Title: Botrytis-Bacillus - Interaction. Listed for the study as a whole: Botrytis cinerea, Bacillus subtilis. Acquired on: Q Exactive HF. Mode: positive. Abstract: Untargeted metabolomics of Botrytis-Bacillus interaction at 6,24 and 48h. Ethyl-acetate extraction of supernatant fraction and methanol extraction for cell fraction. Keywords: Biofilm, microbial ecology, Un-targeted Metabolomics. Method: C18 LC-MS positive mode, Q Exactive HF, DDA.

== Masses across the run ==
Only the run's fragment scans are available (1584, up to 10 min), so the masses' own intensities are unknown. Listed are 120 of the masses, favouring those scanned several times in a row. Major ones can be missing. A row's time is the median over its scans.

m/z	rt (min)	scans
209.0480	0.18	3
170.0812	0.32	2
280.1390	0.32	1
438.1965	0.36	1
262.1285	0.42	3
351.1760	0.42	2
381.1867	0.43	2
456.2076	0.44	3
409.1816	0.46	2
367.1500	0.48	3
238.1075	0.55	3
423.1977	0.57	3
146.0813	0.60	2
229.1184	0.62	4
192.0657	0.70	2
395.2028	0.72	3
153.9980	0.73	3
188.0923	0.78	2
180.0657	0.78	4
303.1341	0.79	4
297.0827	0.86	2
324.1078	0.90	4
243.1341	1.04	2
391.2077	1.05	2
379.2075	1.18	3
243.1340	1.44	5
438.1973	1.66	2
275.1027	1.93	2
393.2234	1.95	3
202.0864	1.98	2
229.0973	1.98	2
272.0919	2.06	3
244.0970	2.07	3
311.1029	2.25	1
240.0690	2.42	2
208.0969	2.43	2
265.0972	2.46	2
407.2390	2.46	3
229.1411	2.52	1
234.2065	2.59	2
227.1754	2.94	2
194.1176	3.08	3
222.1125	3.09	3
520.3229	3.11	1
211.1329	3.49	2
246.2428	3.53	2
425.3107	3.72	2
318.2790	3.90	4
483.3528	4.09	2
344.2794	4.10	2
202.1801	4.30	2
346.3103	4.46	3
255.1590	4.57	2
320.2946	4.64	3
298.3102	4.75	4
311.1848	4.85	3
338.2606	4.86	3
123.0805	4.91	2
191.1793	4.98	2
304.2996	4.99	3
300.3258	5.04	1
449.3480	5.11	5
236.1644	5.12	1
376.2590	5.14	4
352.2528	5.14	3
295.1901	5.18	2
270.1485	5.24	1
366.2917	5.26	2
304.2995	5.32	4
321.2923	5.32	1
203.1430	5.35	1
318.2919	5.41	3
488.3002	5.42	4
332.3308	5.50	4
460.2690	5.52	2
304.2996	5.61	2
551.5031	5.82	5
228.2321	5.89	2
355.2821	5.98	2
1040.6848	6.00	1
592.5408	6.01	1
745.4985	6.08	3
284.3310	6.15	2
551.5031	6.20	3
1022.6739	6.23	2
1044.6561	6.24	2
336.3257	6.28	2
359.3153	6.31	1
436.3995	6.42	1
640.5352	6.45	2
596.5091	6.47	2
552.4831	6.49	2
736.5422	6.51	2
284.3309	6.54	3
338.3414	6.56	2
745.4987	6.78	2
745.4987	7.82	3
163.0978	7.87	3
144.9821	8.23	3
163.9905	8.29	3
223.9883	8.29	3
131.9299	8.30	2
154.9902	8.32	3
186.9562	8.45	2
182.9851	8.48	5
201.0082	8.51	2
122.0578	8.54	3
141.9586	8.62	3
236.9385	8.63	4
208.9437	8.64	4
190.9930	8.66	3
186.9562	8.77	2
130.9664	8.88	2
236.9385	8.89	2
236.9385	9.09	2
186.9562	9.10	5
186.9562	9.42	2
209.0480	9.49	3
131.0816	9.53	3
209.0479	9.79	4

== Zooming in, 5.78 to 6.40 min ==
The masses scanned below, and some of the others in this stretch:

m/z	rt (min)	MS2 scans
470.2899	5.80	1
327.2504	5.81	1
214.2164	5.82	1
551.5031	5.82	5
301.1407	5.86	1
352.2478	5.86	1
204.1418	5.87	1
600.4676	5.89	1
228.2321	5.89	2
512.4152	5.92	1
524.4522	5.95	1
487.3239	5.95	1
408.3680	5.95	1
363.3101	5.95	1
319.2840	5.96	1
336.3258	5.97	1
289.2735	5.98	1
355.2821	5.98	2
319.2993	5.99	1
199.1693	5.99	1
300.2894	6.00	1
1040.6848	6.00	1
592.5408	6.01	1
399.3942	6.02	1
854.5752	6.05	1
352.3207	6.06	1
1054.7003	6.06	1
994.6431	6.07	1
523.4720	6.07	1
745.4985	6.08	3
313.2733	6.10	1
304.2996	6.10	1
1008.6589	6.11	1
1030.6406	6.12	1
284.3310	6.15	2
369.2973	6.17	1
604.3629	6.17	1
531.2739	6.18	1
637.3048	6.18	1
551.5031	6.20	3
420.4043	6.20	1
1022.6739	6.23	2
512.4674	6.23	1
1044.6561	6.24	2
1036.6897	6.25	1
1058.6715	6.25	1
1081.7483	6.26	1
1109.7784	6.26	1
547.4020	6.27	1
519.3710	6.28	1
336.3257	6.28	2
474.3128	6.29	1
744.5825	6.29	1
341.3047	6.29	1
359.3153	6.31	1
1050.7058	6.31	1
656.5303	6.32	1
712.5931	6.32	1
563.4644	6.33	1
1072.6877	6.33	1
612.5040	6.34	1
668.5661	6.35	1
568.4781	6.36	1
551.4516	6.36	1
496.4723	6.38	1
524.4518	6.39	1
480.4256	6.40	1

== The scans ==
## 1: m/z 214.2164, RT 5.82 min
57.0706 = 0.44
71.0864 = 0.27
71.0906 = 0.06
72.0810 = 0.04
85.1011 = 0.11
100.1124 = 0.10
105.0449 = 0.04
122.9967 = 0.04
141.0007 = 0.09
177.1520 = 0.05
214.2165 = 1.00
C13H28NO+; most likely C13H27NO as [M+H]+. No structure assigned. (p = 0.95).
Peak assignments:
- 214.2165 = C13H28NO+ (precursor)
- 100.1124 = C6H14N+ (loss of C7H14O)
- 85.1011 = C6H13+ (loss of C7H15NO)
- 72.0810 = C4H10N+ (loss of C9H18O)
- 71.0864 = C5H11+ (loss of C8H17NO)
- 57.0706 = C4H9+ (loss of C9H19NO)

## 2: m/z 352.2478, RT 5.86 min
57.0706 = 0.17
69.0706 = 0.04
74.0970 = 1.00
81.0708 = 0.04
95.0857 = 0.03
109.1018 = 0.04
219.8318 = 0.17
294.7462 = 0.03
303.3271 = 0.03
Ion formula C20H34NO4+; adduct and structure open. (p = 1.00).
Peak assignments:
- 81.0708 = C6H9+
- 74.0970 = C4H12N+
- 57.0706 = C4H9+

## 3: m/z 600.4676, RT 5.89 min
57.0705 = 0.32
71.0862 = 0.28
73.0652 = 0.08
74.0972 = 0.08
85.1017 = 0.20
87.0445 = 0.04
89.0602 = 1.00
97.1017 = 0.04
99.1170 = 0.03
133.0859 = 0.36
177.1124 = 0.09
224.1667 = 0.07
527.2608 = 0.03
Ion formula C30H66NO10+; adduct and structure open. (p = 1.00). Likely class: Organooxygen compounds.
Peak assignments:
- 177.1124 = C8H17O4+
- 133.0859 = C6H13O3+
- 89.0602 = C4H9O2+
- 85.1017 = C6H13+
- 73.0652 = C4H9O+
- 71.0862 = C5H11+
- 57.0705 = C4H9+

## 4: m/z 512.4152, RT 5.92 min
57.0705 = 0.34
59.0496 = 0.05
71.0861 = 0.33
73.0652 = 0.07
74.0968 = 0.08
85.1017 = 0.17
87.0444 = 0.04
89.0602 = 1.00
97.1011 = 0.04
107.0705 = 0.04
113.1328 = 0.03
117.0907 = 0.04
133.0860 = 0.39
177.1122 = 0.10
Ion formula C26H58NO8+; adduct and structure open. (p = 1.00). Likely class: Organooxygen compounds.
Peak assignments:
- 177.1122 = C8H17O4+
- 133.0860 = C6H13O3+
- 117.0907 = C6H13O2+
- 89.0602 = C4H9O2+
- 87.0444 = C4H7O2+
- 85.1017 = C6H13+
- 73.0652 = C4H9O+
- 71.0861 = C5H11+
- 59.0496 = C3H7O+
- 57.0705 = C4H9+

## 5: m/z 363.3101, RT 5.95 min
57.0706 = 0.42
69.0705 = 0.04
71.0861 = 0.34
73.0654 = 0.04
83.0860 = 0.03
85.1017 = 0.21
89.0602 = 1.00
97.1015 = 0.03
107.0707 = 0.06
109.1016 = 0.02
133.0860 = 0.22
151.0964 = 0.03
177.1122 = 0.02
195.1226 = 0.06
Neutral formula C20H42O5 ([M+H]+); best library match 3,6,9,12-Tetraoxatetracosan-1-ol, SMILES CCCCCCCCCCCCOCCOCCOCCOCCO. Chain, branch and double-bond positions are not determined.
Peak assignments:
- 195.1226 = C8H19O5+ (loss of C12H24)
- 151.0964 = C6H15O4+
- 107.0707 = C4H11O3+
- 97.1015 = C7H13+
- 85.1017 = C6H13+
- 83.0860 = C6H11+
- 73.0654 = C4H9O+
- 71.0861 = C5H11+
- 69.0705 = C5H9+
- 57.0706 = C4H9+

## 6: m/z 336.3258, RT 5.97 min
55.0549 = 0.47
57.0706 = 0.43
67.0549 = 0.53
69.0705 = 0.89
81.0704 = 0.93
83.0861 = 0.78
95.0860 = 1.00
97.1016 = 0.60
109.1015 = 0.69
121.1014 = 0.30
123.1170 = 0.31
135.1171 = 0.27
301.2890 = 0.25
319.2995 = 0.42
Ion formula C22H42NO+; adduct and structure open. (p = 0.99).
Peak assignments:
- 319.2995 = C22H39O+ (loss of NH3)
- 301.2890 = C22H37+ (loss of H2O + NH3)
- 135.1171 = C10H15+
- 123.1170 = C9H15+
- 121.1014 = C9H13+
- 109.1015 = C8H13+
- 97.1016 = C7H13+
- 95.0860 = C7H11+
- 83.0861 = C6H11+
- 81.0704 = C6H9+
- 69.0705 = C5H9+
- 67.0549 = C5H7+
- 57.0706 = C4H9+
- 55.0549 = C4H7+

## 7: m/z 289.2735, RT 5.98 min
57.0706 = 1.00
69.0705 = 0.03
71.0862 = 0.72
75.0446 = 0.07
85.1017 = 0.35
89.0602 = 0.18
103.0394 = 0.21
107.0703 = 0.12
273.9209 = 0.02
C17H37O3+; most likely C17H36O3 as [M+H]+. No structure assigned. (p = 0.96). Likely class: Glycerolipids.
Chance of each structure for C17H36O3 [M+H]+:
- 2-methoxy-3-tridecoxypropan-1-ol, CCCCCCCCCCCCCOCC(CO)OC, p=0.09
- 2-(2-tridecoxyethoxy)ethanol, CCCCCCCCCCCCCOCCOCCO, p=0.04
- none of these, p=0.87
Peak assignments:
- 107.0703 = C4H11O3+ (loss of C13H26)
- 85.1017 = C6H13+
- 75.0446 = C3H7O2+
- 71.0862 = C5H11+
- 57.0706 = C4H9+

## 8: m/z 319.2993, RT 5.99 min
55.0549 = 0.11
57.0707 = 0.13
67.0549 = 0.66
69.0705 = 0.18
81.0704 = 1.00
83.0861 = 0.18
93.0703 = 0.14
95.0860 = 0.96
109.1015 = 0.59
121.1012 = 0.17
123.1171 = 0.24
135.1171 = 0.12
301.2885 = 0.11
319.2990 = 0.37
Ion formula C22H39O+; adduct and structure open. (p = 1.00). Likely class: Fatty Acyls.
Peak assignments:
- 319.2990 = C22H39O+ (precursor)
- 135.1171 = C10H15+ (loss of C12H24O)
- 123.1171 = C9H15+ (loss of C13H24O)
- 121.1012 = C9H13+ (loss of C13H26O)
- 109.1015 = C8H13+
- 95.0860 = C7H11+
- 93.0703 = C7H9+
- 83.0861 = C6H11+
- 81.0704 = C6H9+
- 69.0705 = C5H9+
- 67.0549 = C5H7+
- 57.0707 = C4H9+
- 55.0549 = C4H7+

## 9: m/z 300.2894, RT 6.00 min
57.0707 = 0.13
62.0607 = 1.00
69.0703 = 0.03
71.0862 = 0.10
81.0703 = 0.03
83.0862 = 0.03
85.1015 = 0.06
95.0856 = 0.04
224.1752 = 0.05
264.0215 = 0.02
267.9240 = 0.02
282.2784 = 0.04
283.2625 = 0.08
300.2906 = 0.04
[M+H]+ of Palmitoylethanolamide (C18H37NO2); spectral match. C(CCCCCCCCCCCCC)CC(=O)NCCO Chain isomers are possible. Class: Carboximidic acids and derivatives.
Peak assignments:
- 300.2906 = C18H38NO2+ (precursor)
- 95.0856 = C7H11+
- 85.1015 = C6H13+
- 83.0862 = C6H11+
- 81.0703 = C6H9+
- 71.0862 = C5H11+
- 69.0703 = C5H9+
- 62.0607 = C2H8NO+
- 57.0707 = C4H9+

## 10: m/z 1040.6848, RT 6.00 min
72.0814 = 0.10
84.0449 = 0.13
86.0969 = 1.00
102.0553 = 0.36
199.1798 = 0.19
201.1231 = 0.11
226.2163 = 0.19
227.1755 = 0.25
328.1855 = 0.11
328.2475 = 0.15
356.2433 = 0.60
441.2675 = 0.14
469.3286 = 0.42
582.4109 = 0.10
Ion formula C52H94N7O14+; adduct and structure open. (p = 0.99). Likely class: Carboxylic acids and derivatives.
Peak assignments:
- 441.2675 = C16H37N6O8+
- 356.2433 = C19H34NO5+
- 227.1755 = C12H23N2O2+
- 226.2163 = C14H28NO+
- 201.1231 = C9H17N2O3+
- 102.0553 = C4H8NO2+
- 86.0969 = C5H12N+
- 84.0449 = C4H6NO+
- 72.0814 = C4H10N+

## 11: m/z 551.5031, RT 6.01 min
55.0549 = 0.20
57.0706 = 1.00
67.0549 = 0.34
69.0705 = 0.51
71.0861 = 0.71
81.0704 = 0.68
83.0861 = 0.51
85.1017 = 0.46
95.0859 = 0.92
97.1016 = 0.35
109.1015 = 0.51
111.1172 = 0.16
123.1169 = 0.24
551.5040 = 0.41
Ion formula C35H67O4+; adduct and structure open. (p = 1.00). Likely class: Glycerolipids.
Peak assignments:
- 551.5040 = C35H67O4+ (precursor)
- 123.1169 = C9H15+
- 111.1172 = C8H15+
- 109.1015 = C8H13+
- 97.1016 = C7H13+
- 95.0859 = C7H11+
- 85.1017 = C6H13+
- 83.0861 = C6H11+
- 81.0704 = C6H9+
- 71.0861 = C5H11+
- 69.0705 = C5H9+
- 67.0549 = C5H7+
- 57.0706 = C4H9+
- 55.0549 = C4H7+

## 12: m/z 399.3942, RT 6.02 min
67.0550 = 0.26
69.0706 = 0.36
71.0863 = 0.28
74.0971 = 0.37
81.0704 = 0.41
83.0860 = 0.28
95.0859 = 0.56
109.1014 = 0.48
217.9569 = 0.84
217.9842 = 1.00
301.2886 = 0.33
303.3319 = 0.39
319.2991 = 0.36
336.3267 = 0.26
By mass alone: 109.1014 C8H13+, 95.0859 C7H11+, 83.0860 C6H11+, 81.0704 C6H9+, 74.0971 C4H12N+. Formula: undetermined. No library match.

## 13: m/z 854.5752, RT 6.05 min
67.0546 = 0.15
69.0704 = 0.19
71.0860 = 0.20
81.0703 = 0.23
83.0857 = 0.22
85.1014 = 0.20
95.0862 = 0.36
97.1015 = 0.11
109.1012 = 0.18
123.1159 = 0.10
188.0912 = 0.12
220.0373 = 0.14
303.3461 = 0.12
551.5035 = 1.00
[M+H]+ of C43H84NO13P; a weak lead is CCCCCCCCCCCCCCCC(=O)OCC(COP(=O)(O)OCCNCC1(O)OCC(O)C(O)C1O)OC(=O)CCCCCCCCCCCCCCC or something close to it. (p = 0.51). Likely class: Glycerophospholipids.
Chance of each structure for C43H84NO13P [M+H]+:
- CCCCCCCCCCCCCCCC(=O)OCC(COP(=O)(O)OCCNCC1(O)OCC(O)C(O)C1O)OC(=O)CCCCCCCCCCCCCCC, p=0.36
- none of these, p=0.64
Peak assignments:
- 551.5035 = C35H67O4+
- 220.0373 = C7H11NO5P+
- 188.0912 = C8H14NO4+
- 109.1012 = C8H13+
- 97.1015 = C7H13+
- 95.0862 = C7H11+
- 85.1014 = C6H13+
- 83.0857 = C6H11+
- 81.0703 = C6H9+
- 71.0860 = C5H11+
- 69.0704 = C5H9+
- 67.0546 = C5H7+

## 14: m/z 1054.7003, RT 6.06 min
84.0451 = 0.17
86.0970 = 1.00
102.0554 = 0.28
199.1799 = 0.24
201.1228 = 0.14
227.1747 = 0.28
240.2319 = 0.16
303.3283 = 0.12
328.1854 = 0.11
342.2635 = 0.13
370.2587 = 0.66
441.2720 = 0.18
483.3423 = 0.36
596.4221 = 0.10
Ion formula C53H96N7O14+; adduct and structure open. (p = 0.95). Likely class: Carboxylic acids and derivatives.
Peak assignments:
- 441.2720 = C21H37N4O6+
- 370.2587 = C20H36NO5+
- 240.2319 = C15H30NO+
- 102.0554 = C4H8NO2+
- 86.0970 = C5H12N+
- 84.0451 = C4H6NO+

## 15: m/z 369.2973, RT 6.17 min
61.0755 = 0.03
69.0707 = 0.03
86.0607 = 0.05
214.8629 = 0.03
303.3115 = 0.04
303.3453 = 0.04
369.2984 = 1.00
Ion formula C20H42NaO4+; adduct and structure open. Another ion of the same compound would help confirm this.

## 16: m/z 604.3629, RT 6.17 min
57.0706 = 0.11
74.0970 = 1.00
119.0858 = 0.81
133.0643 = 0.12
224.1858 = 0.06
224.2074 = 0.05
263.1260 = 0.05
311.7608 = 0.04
By mass alone: 119.0858 C9H11+, 74.0970 C4H12N+, 57.0706 C4H9+. Formula: undetermined. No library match.

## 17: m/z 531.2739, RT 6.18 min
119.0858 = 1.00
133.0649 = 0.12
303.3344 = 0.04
Ion formula probably C33H39O6+. A better scan would help confirm this. (p = 0.70).
Peak assignments:
- 133.0649 = C9H9O+
- 119.0858 = C9H11+

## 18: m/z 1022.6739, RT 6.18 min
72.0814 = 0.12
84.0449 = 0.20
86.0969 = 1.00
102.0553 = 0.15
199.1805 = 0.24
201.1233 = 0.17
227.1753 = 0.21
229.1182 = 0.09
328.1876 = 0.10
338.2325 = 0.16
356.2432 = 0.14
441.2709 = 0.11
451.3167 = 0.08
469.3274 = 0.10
C52H92N7O13+; most likely C52H91N7O13 as [M+H]+. No structure assigned. (p = 1.00). Likely class: Peptidomimetics.
Peak assignments:
- 469.3274 = C25H45N2O6+
- 451.3167 = C25H43N2O5+
- 356.2432 = C19H34NO5+
- 338.2325 = C19H32NO4+
- 328.1876 = C15H26N3O5+
- 229.1182 = C10H17N2O4+
- 227.1753 = C12H23N2O2+
- 201.1233 = C9H17N2O3+
- 199.1805 = C11H23N2O+
- 102.0553 = C4H8NO2+
- 86.0969 = C5H12N+
- 84.0449 = C4H6NO+
- 72.0814 = C4H10N+

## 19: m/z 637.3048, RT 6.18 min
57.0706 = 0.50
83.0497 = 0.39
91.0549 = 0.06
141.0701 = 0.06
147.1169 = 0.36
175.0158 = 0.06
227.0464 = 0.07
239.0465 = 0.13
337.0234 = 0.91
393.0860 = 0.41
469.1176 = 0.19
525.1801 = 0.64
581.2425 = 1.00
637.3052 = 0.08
Ion formula probably C33H51O8P2+. (p = 0.66).
Chance of each structure for C33H50O8P2 [M+H]+:
- CC(C)(C)c1ccc(OP2(=O)OCC3(CO2)COP(=O)(Oc2ccc(C(C)(C)C)cc2C(C)(C)C)OC3)c(C(C)(C)C)c1, p=0.49
- none of these, p=0.51
Peak assignments:
- 637.3052 = C33H51O8P2+ (precursor)
- 581.2425 = C29H43O8P2+ (loss of C4H8)
- 525.1801 = C25H35O8P2+ (loss of C8H16)
- 469.1176 = C21H27O8P2+ (loss of C12H24)
- 393.0860 = C15H23O8P2+
- 337.0234 = C11H15O8P2+
- 239.0465 = C11H12O4P+
- 227.0464 = C10H12O4P+
- 175.0158 = C6H8O4P+
- 147.1169 = C11H15+
- 141.0701 = C11H9+
- 91.0549 = C7H7+
- 83.0497 = C5H7O+
- 57.0706 = C4H9+

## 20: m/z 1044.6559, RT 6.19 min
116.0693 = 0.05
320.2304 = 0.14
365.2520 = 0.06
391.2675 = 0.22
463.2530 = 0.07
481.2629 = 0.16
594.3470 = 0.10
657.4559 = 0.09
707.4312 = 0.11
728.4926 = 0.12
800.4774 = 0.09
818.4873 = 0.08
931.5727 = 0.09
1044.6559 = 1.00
Appears at about the same time as scan 18, and the two masses fit one molecule, C52H91N7O13, as [M+H]+ there and [M+Na]+ here. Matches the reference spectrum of Surfactin B. Formula C52H91N7O13, ion [M+Na]+, structure CC(C)CCCCCCCCC1CC(=O)NC(CCC(=O)O)C(=O)NC(CC(C)C)C(=O)NC(CC(C)C)C(=O)NC(C(C)C)C(=O)NC(CC(=O)O)C(=O)NC(CC(C)C)C(=O)NC(CC(C)C)C(=O)O1. The spectrum does not place double bonds or branches. Class: Organic acids and derivatives / Peptidomimetics.
Peak assignments:
- 1044.6559 = C52H91N7NaO13+ (precursor)
- 931.5727 = C46H80N6NaO12+ (loss of C6H11NO)
- 320.2304 = C13H30N5O4+

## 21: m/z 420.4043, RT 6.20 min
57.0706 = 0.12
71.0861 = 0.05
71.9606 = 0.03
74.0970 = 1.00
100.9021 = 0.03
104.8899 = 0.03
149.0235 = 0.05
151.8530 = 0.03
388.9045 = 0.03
By mass alone: 74.0970 C4H12N+, 71.0861 C5H11+. Formula: undetermined. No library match.

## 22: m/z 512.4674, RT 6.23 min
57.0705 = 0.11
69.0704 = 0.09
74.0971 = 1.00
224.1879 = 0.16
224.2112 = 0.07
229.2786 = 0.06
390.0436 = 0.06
Ion formula probably C31H62NO4+. (p = 0.82).
Peak assignments:
- 74.0971 = C4H12N+
- 69.0704 = C5H9+
- 57.0705 = C4H9+

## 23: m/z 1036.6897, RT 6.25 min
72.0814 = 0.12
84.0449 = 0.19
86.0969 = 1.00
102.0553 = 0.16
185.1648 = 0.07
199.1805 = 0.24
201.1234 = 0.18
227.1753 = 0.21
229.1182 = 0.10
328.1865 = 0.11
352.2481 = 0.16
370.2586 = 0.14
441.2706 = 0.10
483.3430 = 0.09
C53H94N7O13+; most likely C53H93N7O13 as [M+H]+. No structure assigned. (p = 1.00). Likely class: Peptidomimetics.
Peak assignments:
- 483.3430 = C26H47N2O6+
- 352.2481 = C20H34NO4+
- 328.1865 = C15H26N3O5+
- 229.1182 = C10H17N2O4+
- 227.1753 = C12H23N2O2+
- 201.1234 = C9H17N2O3+
- 199.1805 = C11H23N2O+
- 185.1648 = C10H21N2O+
- 102.0553 = C4H8NO2+
- 86.0969 = C5H12N+
- 84.0449 = C4H6NO+
- 72.0814 = C4H10N+

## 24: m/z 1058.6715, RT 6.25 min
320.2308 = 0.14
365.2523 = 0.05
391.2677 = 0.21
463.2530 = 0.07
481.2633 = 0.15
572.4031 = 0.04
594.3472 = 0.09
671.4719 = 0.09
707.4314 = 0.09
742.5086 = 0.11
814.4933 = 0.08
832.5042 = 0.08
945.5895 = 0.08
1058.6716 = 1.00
Appears at about the same time as scan 23, and the two masses fit one molecule, C53H93N7O13, as [M+H]+ there and [M+Na]+ here. The ion is then C53H93N7NaO13+.
Peak assignments:
- 1058.6716 = C53H93N7NaO13+ (precursor)
- 945.5895 = C47H82N6NaO12+ (loss of C6H11NO)

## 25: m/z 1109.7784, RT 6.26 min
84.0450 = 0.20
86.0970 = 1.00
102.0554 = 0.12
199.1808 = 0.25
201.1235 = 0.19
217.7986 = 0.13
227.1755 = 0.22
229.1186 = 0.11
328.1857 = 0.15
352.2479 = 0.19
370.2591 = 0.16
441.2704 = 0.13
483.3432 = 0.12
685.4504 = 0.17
C57H105N8O13+; most likely C57H101N7O13 as [M+NH4]+. No structure assigned. (p = 0.88). Likely class: Peptidomimetics.
Peak assignments:
- 483.3432 = C26H47N2O6+
- 370.2591 = C20H36NO5+
- 229.1186 = C10H17N2O4+
- 227.1755 = C12H23N2O2+
- 201.1235 = C9H17N2O3+
- 199.1808 = C11H23N2O+
- 102.0554 = C4H8NO2+
- 86.0970 = C5H12N+
- 84.0450 = C4H6NO+

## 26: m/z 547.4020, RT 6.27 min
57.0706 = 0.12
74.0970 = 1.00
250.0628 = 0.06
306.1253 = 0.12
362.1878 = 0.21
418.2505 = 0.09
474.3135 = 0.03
By mass alone: 74.0970 C4H12N+. Candidate ion formulas, none certain: C32H56N2O3P+ 0.10. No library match.

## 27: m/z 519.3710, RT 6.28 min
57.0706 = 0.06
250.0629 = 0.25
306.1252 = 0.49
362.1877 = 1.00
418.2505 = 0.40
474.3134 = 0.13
Precursor loses C2H7N to 474.3134. Candidate ion formulas, none certain: C30H52N2O3P+ 0.08. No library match.

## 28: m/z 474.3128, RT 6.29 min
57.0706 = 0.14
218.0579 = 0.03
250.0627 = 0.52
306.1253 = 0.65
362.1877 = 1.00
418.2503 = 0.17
Ion formula probably C28H45NO3P+. (p = 0.72). Likely class: Benzene and substituted derivatives.
Chance of each structure for C28H44NO3P [M+H]+:
- CC(C)(C)c1ccc(OP(N)(=O)Oc2ccc(C(C)(C)C)cc2C(C)(C)C)c(C(C)(C)C)c1 (in silico), p=0.18
- none of these, p=0.82
Peak assignments:
- 418.2503 = C24H37NO3P+ (loss of C4H8)
- 362.1877 = C20H29NO3P+ (loss of C8H16)
- 306.1253 = C16H21NO3P+ (loss of C12H24)
- 250.0627 = C12H13NO3P+
- 57.0706 = C4H9+

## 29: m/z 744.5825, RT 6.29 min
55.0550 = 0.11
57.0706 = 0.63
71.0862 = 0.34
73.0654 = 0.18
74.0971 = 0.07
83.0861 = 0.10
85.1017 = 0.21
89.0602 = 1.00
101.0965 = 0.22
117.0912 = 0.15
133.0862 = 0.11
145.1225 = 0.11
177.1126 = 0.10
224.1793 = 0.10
C38H82NO12+; most likely C38H78O12 as [M+NH4]+. No structure assigned. (p = 0.97). Likely class: Organooxygen compounds.
Chance of each structure for C38H78O12 [M+NH4]+:
- CCCCCCCCCCCCOCCOCCOCCOCCOCCOCCOCCOCCOCCOCCOCCOCCCC, p=0.48
- CCCCCCCCCCCCCCCCOCCOCCOCCOCCOCCOCCOCCOCCOCCOCCOCCO, p=0.14
- none of these, p=0.38
Peak assignments:
- 177.1126 = C8H17O4+
- 145.1225 = C8H17O2+
- 133.0862 = C6H13O3+
- 117.0912 = C6H13O2+
- 101.0965 = C6H13O+
- 89.0602 = C4H9O2+
- 85.1017 = C6H13+
- 83.0861 = C6H11+
- 73.0654 = C4H9O+
- 71.0862 = C5H11+
- 57.0706 = C4H9+
- 55.0550 = C4H7+

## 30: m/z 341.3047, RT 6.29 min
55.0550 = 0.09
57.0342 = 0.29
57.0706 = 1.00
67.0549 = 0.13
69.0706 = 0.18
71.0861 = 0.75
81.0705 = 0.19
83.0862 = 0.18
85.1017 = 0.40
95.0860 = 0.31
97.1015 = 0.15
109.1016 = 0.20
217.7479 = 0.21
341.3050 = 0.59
Probably MG 18:0, C21H42O4, as [M+H-H2O]+. (p = 0.81).
Peak assignments:
- 341.3050 = C21H41O3+ (precursor)
- 109.1016 = C8H13+
- 97.1015 = C7H13+
- 95.0860 = C7H11+
- 85.1017 = C6H13+
- 83.0862 = C6H11+
- 81.0705 = C6H9+
- 71.0861 = C5H11+
- 69.0706 = C5H9+
- 67.0549 = C5H7+
- 57.0706 = C4H9+
- 57.0342 = C3H5O+
- 55.0550 = C4H7+

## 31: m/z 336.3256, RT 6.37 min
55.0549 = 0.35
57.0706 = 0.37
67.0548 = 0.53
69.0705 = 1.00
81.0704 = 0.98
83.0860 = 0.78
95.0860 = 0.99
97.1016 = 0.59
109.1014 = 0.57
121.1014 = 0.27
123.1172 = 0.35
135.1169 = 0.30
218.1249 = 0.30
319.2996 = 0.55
A weak lead: FA 22:2 amide, C22H41NO, [M+H]+. (p = 0.61).
Peak assignments:
- 319.2996 = C22H39O+ (loss of NH3)
- 135.1169 = C10H15+
- 123.1172 = C9H15+
- 121.1014 = C9H13+
- 109.1014 = C8H13+
- 97.1016 = C7H13+
- 95.0860 = C7H11+
- 83.0860 = C6H11+
- 81.0704 = C6H9+
- 69.0705 = C5H9+
- 67.0548 = C5H7+
- 57.0706 = C4H9+
- 55.0549 = C4H7+

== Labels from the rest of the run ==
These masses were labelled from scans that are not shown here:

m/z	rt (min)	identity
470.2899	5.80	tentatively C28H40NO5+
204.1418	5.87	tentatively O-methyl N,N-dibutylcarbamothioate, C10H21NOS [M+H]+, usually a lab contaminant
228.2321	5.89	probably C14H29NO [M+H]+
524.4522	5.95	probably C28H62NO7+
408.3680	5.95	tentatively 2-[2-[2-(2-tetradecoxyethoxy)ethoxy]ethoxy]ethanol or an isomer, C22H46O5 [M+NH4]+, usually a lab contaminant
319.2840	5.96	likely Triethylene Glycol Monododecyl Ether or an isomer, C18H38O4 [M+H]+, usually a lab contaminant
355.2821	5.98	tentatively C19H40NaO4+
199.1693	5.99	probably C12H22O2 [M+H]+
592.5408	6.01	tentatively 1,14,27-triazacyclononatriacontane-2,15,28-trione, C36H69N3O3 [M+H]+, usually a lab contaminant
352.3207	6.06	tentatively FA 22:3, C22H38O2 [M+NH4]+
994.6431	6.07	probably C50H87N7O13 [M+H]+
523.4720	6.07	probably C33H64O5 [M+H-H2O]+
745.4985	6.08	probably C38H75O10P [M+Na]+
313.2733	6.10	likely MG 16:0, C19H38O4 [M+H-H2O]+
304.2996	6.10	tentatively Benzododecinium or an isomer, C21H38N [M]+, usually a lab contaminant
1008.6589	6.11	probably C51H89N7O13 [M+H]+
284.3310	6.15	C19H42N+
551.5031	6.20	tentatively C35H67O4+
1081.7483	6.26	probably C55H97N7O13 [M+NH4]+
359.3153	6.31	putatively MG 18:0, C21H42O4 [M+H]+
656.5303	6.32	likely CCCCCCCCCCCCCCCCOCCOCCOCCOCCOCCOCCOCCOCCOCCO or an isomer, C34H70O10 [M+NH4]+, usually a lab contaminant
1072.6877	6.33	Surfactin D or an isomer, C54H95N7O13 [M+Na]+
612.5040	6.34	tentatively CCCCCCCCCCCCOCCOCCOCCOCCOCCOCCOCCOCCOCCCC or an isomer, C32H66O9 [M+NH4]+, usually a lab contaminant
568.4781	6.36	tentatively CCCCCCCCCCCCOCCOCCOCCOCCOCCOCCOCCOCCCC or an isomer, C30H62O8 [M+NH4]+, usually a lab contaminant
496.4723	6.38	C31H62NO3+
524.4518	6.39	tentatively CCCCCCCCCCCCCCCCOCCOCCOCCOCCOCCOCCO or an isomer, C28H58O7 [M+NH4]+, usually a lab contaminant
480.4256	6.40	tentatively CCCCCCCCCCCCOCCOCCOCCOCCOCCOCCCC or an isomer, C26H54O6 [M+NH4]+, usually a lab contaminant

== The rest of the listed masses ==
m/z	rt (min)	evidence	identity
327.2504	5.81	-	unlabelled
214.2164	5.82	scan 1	probably C13H27NO [M+H]+
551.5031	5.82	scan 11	C35H67O4+
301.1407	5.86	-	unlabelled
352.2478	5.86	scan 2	C20H34NO4+
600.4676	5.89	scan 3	C30H66NO10+
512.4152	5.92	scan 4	C26H58NO8+
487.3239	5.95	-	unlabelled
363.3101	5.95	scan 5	putatively 3,6,9,12-Tetraoxatetracosan-1-ol or an isomer, C20H42O5 [M+H]+, usually a lab contaminant
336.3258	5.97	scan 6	C22H42NO+
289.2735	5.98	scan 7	probably C17H36O3 [M+H]+
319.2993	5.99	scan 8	C22H39O+
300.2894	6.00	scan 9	putatively Palmitoylethanolamide or an isomer, C18H37NO2 [M+H]+
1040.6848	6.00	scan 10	C52H94N7O14+
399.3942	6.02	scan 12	unlabelled
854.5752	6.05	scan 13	tentatively CCCCCCCCCCCCCCCC(=O)OCC(COP(=O)(O)OCCNCC1(O)OCC(O)C(O)C1O)OC(=O)CCCCCCCCCCCCCCC or an isomer, C43H84NO13P [M+H]+
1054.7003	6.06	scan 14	C53H96N7O14+
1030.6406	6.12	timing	probably [M+Na]+ of the molecule that gives 1008.6589 (C51H89N7O13)
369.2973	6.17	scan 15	probably C20H42NaO4+
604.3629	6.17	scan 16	unlabelled
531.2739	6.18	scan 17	tentatively C33H39O6+
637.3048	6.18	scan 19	tentatively C33H51O8P2+
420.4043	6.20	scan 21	unlabelled
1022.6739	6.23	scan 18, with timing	probably [M+H]+ of the molecule that gives 1044.6561 (putatively Surfactin B or an isomer)
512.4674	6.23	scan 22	tentatively C31H62NO4+
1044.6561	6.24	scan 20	putatively Surfactin B or an isomer, C52H91N7O13 [M+Na]+
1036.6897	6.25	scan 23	probably C53H93N7O13 [M+H]+
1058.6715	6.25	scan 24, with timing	probably [M+Na]+ of the molecule that gives 1036.6897 (C53H93N7O13)
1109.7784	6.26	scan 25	probably C57H101N7O13 [M+NH4]+
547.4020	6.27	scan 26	unlabelled
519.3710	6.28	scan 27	unlabelled
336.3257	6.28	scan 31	tentatively FA 22:2 amide, C22H41NO [M+H]+, usually a lab contaminant
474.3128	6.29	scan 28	tentatively C28H45NO3P+
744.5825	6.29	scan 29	probably C38H78O12 [M+NH4]+, in a PEG-type series, so probably a contaminant
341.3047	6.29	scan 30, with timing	probably [M+H-H2O]+ of the molecule that gives 359.3153 (putatively MG 18:0)
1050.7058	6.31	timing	probably [M+H]+ of the molecule that gives 1072.6877 (Surfactin D or an isomer)
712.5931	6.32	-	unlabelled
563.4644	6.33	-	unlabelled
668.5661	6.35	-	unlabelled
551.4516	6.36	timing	probably [M+H]+ of the molecule that gives 568.4781 (tentatively CCCCCCCCCCCCOCCOCCOCCOCCOCCOCCOCCOCCCC or an isomer), usually a lab contaminant

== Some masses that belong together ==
- At 6.11 min, 2 masses probably come from one molecule, C51H89N7O13: 1008.6589 [M+H]+ and 1030.6406 [M+Na]+.
- At 6.24 min, 2 masses probably come from one molecule, putatively Surfactin B or an isomer (C52H91N7O13): 1044.6561 [M+Na]+ and 1022.6739 [M+H]+.
- At 6.25 min, 2 masses probably come from one molecule, C53H93N7O13: 1036.6897 [M+H]+ and 1058.6715 [M+Na]+.
- At 6.31 min, 2 masses probably come from one molecule, putatively MG 18:0 (C21H42O4): 359.3153 [M+H]+ and 341.3047 [M+H-H2O]+.
- At 6.33 min, 2 masses probably come from one molecule, Surfactin D or an isomer (C54H95N7O13): 1072.6877 [M+Na]+ and 1050.7058 [M+H]+.
- At 6.36 min, 2 masses probably come from one molecule, tentatively CCCCCCCCCCCCOCCOCCOCCOCCOCCOCCOCCOCCCC or an isomer (C30H62O8), usually a lab contaminant: 568.4781 [M+NH4]+ and 551.4516 [M+H]+.